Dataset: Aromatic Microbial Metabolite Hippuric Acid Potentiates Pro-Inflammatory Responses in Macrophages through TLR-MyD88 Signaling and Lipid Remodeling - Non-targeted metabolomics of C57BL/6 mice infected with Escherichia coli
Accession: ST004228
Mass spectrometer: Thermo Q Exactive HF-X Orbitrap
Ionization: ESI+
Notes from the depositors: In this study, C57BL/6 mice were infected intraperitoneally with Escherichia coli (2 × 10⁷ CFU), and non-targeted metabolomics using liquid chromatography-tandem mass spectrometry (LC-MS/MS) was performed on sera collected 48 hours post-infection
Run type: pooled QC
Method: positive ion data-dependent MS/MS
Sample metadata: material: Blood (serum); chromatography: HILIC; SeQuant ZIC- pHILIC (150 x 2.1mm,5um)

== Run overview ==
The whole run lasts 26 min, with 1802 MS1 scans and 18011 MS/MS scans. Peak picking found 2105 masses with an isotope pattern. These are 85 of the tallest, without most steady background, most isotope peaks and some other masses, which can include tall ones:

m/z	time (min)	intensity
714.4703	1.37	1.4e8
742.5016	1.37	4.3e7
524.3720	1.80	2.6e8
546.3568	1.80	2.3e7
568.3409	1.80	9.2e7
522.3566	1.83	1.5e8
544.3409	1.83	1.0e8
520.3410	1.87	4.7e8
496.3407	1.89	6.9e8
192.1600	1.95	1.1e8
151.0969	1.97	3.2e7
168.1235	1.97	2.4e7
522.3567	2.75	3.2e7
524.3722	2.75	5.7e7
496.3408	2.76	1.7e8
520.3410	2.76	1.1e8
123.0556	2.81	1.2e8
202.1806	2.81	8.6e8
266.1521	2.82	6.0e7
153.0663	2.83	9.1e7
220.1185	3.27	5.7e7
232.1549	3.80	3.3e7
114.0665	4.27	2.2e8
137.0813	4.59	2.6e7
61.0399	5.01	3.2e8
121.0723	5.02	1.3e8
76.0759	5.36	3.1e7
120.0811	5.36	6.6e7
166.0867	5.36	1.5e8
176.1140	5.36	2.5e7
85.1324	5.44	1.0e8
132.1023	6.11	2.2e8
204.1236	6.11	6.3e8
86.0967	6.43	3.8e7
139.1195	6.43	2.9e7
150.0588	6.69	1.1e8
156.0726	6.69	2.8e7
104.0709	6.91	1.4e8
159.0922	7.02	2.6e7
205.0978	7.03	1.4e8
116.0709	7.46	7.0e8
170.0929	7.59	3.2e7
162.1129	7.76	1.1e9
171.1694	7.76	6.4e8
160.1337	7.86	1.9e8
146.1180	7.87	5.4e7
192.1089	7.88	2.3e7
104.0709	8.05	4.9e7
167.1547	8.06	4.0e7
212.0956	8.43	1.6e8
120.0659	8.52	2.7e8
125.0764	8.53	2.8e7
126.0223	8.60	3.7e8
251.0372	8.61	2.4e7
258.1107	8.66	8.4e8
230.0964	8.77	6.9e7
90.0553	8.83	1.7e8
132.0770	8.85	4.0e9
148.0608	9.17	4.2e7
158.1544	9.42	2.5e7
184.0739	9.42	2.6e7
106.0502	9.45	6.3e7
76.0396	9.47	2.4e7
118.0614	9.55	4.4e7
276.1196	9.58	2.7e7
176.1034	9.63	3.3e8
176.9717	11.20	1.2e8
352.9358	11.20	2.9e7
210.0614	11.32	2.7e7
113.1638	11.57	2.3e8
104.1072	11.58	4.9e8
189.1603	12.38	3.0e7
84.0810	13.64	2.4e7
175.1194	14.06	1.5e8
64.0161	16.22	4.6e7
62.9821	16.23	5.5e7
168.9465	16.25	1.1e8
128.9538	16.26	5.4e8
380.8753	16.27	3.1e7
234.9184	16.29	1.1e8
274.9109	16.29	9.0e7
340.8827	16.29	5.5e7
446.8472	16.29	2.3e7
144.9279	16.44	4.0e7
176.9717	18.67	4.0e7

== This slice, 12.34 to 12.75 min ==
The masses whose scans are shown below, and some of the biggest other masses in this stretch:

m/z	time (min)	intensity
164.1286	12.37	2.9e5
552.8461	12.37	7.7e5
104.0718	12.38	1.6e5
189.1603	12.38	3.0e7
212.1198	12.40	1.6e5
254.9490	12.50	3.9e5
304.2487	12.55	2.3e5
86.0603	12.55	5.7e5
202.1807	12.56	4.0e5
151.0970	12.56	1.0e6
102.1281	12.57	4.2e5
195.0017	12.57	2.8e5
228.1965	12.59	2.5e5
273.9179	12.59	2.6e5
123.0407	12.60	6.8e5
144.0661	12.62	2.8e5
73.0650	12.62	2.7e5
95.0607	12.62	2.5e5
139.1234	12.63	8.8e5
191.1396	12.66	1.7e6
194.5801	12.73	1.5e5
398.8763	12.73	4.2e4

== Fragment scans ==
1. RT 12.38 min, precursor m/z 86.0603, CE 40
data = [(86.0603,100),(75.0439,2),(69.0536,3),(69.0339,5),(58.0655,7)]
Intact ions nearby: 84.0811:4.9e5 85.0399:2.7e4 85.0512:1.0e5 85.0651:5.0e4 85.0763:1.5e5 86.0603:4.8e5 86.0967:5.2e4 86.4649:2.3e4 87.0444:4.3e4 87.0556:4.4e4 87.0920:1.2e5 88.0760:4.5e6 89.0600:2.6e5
The ion is C4H8NO+. Estimated probability 1.00.
Annotated peaks:
- 58.0655 C3H8N+ (CO lost)
- 69.0339 C4H5O+ (NH3 lost)
- 86.0603 C4H8NO+ (precursor)

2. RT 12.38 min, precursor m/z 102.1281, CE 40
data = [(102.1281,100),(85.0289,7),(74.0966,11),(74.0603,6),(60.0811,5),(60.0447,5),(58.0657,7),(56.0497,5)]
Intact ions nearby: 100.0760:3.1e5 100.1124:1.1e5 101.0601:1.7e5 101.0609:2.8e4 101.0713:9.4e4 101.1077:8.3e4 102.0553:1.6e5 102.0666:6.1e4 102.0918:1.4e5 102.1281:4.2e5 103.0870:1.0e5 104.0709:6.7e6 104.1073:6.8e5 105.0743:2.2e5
Likely Triethylamine, CCN(CC)CC (C6H15N, [M+H]+). Estimated probability 0.76. Likely class: Organonitrogen compounds. This scan alone may not settle the call.
Annotated peaks:
- 58.0657 C3H8N+ (C3H8 lost)
- 60.0811 C3H10N+ (C3H6 lost)
- 74.0966 C4H12N+ (C2H4 lost)
- 102.1281 C6H16N+ (precursor)
Structure candidates for C6H15N [M+H]+, most likely first:
- Triethylamine, CCN(CC)CC (0.76)
- something else (0.24)

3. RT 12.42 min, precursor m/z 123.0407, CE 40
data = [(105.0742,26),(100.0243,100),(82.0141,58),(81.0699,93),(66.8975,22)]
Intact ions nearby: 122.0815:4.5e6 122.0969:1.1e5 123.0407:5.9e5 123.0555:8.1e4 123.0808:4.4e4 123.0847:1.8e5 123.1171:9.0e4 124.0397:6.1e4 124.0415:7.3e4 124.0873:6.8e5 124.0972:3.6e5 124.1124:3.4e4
Probably not a sample metabolite as such: magnesium adduct ion, MgC4H7N2O+. This scan alone may not settle the call. Estimated probability 0.74.

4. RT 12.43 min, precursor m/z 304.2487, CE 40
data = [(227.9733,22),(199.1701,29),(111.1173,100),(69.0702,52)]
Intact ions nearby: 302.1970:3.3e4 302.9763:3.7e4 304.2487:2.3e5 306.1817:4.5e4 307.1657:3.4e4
Tentatively 2,2,4-Trimethyl-1,3-pentadienol diisobutyrate, CC(C)C(=O)OCC(C)(C)C(OC(=O)C(C)C)C(C)C (C16H30O4, [M+NH4]+). Estimated probability 0.55.
Annotated peaks:
- 69.0702 C5H9+
- 111.1173 C8H15+
- 199.1701 C12H23O2+
Structure candidates for C16H30O4 [M+NH4]+, most likely first:
- 2,2,4-Trimethyl-1,3-pentadienol diisobutyrate, CC(C)C(=O)OCC(C)(C)C(OC(=O)C(C)C)C(C)C (0.55)
- (3-butanoyloxy-2,2,4-trimethylpentyl) butanoate, CCCC(=O)OCC(C)(C)C(OC(=O)CCC)C(C)C (0.11)
- 2,4,4-trimethylpentane-1,3-diyl bis(2-methylpropanoate), CC(C)C(=O)OCC(C)C(OC(=O)C(C)C)C(C)(C)C (0.08)
- something else (0.26)

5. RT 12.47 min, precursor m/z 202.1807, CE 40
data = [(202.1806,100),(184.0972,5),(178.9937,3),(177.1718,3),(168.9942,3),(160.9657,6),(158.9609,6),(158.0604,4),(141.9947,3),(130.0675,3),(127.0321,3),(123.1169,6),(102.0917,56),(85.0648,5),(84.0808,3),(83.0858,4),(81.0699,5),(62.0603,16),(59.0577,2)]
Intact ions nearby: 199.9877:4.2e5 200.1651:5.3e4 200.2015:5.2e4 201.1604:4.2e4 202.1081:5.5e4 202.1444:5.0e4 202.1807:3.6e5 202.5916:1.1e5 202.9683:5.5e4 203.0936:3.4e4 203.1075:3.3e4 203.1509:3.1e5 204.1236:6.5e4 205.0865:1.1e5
Ion C11H24NO2+, likely [M+H]+ of C11H23NO2; structure open. Estimated probability 0.93. Likely class: Piperidines.
Annotated peaks:
- 62.0603 C2H8NO+
- 81.0699 C6H9+
- 83.0858 C6H11+
- 84.0808 C5H10N+
- 85.0648 C5H9O+
- 102.0917 C5H12NO+
- 123.1169 C9H15+
- 202.1806 C11H24NO2+ (precursor)
Structure candidates for C11H23NO2 [M+H]+, most likely first:
- 4-Hydroxy-1-(2-hydroxyethyl)-2,2,6,6-tetramethylpiperidine, CC1(C)CC(O)CC(C)(C)N1CCO (0.37)
- 1-(2-hydroxyethyl)-2,2,5,6-tetramethylpiperidin-4-ol, CC1C(O)CC(C)(C)N(CCO)C1C (0.04)
- 1-(2-hydroxyethyl)-2,2,5,5-tetramethylpiperidin-4-ol, CC1(C)CN(CCO)C(C)(C)CC1O (0.04)
- something else (0.55)

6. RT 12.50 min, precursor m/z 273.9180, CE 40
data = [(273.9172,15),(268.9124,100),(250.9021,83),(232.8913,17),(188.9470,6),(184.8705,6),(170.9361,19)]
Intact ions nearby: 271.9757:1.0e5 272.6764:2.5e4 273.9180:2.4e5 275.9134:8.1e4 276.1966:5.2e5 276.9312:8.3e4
Reads as inorganic or metal-containing ion. Estimated probability 0.80.

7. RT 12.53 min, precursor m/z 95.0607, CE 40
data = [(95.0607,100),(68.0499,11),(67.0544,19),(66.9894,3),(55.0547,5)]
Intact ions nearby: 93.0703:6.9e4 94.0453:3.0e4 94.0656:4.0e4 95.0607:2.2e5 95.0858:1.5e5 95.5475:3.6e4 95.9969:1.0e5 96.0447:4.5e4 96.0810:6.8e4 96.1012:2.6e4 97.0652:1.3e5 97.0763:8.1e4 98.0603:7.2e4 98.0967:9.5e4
Ion C5H7N2+, likely [M+H]+ of C5H6N2; structure open.

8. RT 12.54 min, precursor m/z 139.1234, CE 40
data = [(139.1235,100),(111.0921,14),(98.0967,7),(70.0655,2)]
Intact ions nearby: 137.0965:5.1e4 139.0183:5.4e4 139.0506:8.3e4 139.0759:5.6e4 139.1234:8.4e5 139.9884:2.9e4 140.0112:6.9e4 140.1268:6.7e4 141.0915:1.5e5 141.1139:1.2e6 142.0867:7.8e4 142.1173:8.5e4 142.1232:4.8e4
The ion is C8H15N2+. Estimated probability 1.00.
Annotated peaks:
- 70.0655 C4H8N+ (C4H7N lost)
- 98.0967 C6H12N+ (C2H3N lost)
- 111.0921 C6H11N2+ (C2H4 lost)
- 139.1235 C8H15N2+ (precursor)

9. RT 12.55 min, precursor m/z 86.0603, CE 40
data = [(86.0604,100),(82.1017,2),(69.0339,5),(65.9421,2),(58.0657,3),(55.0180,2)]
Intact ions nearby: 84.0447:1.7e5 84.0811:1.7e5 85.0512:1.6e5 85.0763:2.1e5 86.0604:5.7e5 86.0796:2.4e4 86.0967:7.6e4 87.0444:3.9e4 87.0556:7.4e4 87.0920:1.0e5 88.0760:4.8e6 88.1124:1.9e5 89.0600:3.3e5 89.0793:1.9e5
The ion is C4H8NO+. Possibly formed in the source. Estimated probability 1.00.
Annotated peaks:
- 55.0180 C3H3O+ (CH5N lost)
- 58.0657 C3H8N+ (CO lost)
- 69.0339 C4H5O+ (NH3 lost)
- 86.0604 C4H8NO+ (precursor)

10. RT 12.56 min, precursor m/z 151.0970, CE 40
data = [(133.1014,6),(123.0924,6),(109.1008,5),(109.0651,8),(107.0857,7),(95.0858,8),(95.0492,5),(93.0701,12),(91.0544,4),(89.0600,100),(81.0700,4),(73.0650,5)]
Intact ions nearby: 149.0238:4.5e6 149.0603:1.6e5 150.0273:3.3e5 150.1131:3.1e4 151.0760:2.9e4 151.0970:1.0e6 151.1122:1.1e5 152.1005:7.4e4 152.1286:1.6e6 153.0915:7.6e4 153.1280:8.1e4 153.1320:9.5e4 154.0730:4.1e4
Ion C6H15O4+, likely [M+H]+ of C6H14O4; structure open. Estimated probability 0.99. Likely class: Organooxygen compounds.
Annotated peaks:
- 73.0650 C4H9O+ (C2H6O3 lost)
- 89.0600 C4H9O2+ (C2H6O2 lost)
Structure candidates for C6H14O4 [M+H]+, most likely first:
- Triethylene glycol, OCCOCCOCCO (0.51)
- something else (0.49)

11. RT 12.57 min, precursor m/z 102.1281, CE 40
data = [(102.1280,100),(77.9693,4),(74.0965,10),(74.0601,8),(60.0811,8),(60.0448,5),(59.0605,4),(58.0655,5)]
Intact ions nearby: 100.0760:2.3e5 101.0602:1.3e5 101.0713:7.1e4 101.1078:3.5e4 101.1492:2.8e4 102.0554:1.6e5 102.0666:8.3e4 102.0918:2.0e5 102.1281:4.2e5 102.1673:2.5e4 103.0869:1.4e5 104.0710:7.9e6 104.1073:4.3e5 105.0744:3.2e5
The ion is C6H16N+. Estimated probability 1.00. Likely class: Organonitrogen compounds.
Annotated peaks:
- 58.0655 C3H8N+ (C3H8 lost)
- 60.0811 C3H10N+ (C3H6 lost)
- 74.0965 C4H12N+ (C2H4 lost)
- 102.1280 C6H16N+ (precursor)

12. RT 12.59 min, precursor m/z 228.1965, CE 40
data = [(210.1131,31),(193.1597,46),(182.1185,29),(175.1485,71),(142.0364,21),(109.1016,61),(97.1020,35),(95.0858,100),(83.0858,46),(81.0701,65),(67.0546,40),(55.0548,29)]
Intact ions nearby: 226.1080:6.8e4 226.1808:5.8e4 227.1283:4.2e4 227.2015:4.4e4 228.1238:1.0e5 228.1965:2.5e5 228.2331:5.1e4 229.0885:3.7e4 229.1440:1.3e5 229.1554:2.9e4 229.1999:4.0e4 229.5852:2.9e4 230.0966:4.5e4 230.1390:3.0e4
The ion is C13H26NO2+. Estimated probability 1.00.
Annotated peaks:
- 55.0548 C4H7+
- 67.0546 C5H7+
- 81.0701 C6H9+
- 83.0858 C6H11+
- 95.0858 C7H11+
- 97.1020 C7H13+
- 109.1016 C8H13+
- 175.1485 C13H19+ (2 H2O + NH3 lost)
- 193.1597 C13H21O+ (H2O + NH3 lost)

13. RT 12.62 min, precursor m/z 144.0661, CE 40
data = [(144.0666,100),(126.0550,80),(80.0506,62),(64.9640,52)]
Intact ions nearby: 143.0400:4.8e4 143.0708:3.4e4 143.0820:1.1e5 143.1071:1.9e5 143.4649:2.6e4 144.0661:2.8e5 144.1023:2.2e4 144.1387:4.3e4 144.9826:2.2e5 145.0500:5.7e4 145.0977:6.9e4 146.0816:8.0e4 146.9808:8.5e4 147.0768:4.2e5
Ion formula probably C6H10NO3+. This ion alone may not settle the call. Estimated probability 0.88.
Annotated peaks:
- 80.0506 C5H6N+ (CH2O2 + H2O lost)
- 126.0550 C6H8NO2+ (H2O lost)
- 144.0666 C6H10NO3+ (precursor)

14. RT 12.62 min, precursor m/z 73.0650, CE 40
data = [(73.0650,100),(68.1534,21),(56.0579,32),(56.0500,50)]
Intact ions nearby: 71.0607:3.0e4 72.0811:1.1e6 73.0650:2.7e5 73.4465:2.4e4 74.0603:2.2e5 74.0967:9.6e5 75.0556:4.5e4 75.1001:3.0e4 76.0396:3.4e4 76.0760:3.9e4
The ion is C4H9O+. This scan alone may not settle the call.

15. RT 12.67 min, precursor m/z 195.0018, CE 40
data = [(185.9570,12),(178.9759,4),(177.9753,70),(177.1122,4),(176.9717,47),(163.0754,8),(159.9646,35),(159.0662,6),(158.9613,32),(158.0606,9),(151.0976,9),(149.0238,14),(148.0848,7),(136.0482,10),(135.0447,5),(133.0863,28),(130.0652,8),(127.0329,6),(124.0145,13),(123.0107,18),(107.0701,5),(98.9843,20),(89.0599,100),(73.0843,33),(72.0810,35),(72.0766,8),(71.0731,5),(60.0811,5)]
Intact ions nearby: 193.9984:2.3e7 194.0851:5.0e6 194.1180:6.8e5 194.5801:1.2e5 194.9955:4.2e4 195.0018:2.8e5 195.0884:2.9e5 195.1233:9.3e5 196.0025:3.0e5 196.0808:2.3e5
The ion is CH10NO6P2+. The selected precursor is its M+1 isotope peak. The spectrum may be mixed.

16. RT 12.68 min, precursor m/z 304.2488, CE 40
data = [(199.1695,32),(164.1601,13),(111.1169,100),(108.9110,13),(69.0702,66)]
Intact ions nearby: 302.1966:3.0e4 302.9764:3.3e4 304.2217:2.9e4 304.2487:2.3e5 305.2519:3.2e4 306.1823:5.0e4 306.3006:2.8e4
The ion is C16H34NO4+. Estimated probability 1.00.
Annotated peaks:
- 69.0702 C5H9+
- 111.1169 C8H15+
- 199.1695 C12H23O2+
Structure candidates for C16H30O4 [M+NH4]+, most likely first:
- 2,2,4-Trimethyl-1,3-pentadienol diisobutyrate, CC(C)C(=O)OCC(C)(C)C(OC(=O)C(C)C)C(C)C (0.48)
- 2,4,4-trimethylpentane-1,3-diyl bis(2-methylpropanoate), CC(C)C(=O)OCC(C)C(OC(=O)C(C)C)C(C)(C)C (0.06)
- something else (0.46)

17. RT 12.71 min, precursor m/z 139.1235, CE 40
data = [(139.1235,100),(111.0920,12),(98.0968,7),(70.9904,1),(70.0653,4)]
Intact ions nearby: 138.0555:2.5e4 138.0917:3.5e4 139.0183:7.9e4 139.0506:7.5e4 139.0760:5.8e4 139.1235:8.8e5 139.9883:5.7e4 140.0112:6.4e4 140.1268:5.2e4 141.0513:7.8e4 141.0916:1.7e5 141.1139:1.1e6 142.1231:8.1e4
The ion is C8H15N2+. Estimated probability 1.00.
Annotated peaks:
- 70.0653 C4H8N+ (C4H7N lost)
- 98.0968 C6H12N+ (C2H3N lost)
- 111.0920 C6H11N2+ (C2H4 lost)
- 139.1235 C8H15N2+ (precursor)

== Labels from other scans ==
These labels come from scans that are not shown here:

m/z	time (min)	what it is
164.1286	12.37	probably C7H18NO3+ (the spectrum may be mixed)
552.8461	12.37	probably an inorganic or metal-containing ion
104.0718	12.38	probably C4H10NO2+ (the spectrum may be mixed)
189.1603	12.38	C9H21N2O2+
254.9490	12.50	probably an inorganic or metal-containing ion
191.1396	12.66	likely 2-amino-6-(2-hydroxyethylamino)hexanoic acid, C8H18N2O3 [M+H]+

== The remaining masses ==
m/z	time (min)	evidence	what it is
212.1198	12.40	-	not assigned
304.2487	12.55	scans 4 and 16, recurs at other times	tentatively 2,2,4-Trimethyl-1,3-pentadienol diisobutyrate, C16H30O4 [M+NH4]+, usually a lab contaminant (perhaps background, or a peak's tail)
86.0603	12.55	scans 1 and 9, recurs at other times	C4H8NO+ (perhaps background, or a peak's tail)
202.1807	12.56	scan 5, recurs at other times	probably C11H23NO2 [M+H]+ (perhaps background, or a peak's tail)
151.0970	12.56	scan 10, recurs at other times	probably C6H14O4 [M+H]+ (perhaps background, or a peak's tail)
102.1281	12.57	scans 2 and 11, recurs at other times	likely Triethylamine, C6H15N [M+H]+, usually a lab contaminant (perhaps background, or a peak's tail)
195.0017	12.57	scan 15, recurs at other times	perhaps an isotope peak of CH10NO6P2+ (perhaps background, or a peak's tail)
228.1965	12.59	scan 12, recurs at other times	C13H26NO2+ (perhaps background, or a peak's tail)
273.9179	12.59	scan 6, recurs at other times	probably an inorganic or metal-containing ion (perhaps background, or a peak's tail)
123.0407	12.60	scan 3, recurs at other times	probably a magnesium adduct ion (perhaps background, or a peak's tail)
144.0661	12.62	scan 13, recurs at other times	tentatively C6H10NO3+ (perhaps background, or a peak's tail)
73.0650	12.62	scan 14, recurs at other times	probably C4H9O+ (perhaps background, or a peak's tail)
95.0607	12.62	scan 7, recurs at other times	probably C5H6N2 [M+H]+ (perhaps background, or a peak's tail)
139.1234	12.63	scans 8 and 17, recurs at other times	C8H15N2+ (perhaps background, or a peak's tail)
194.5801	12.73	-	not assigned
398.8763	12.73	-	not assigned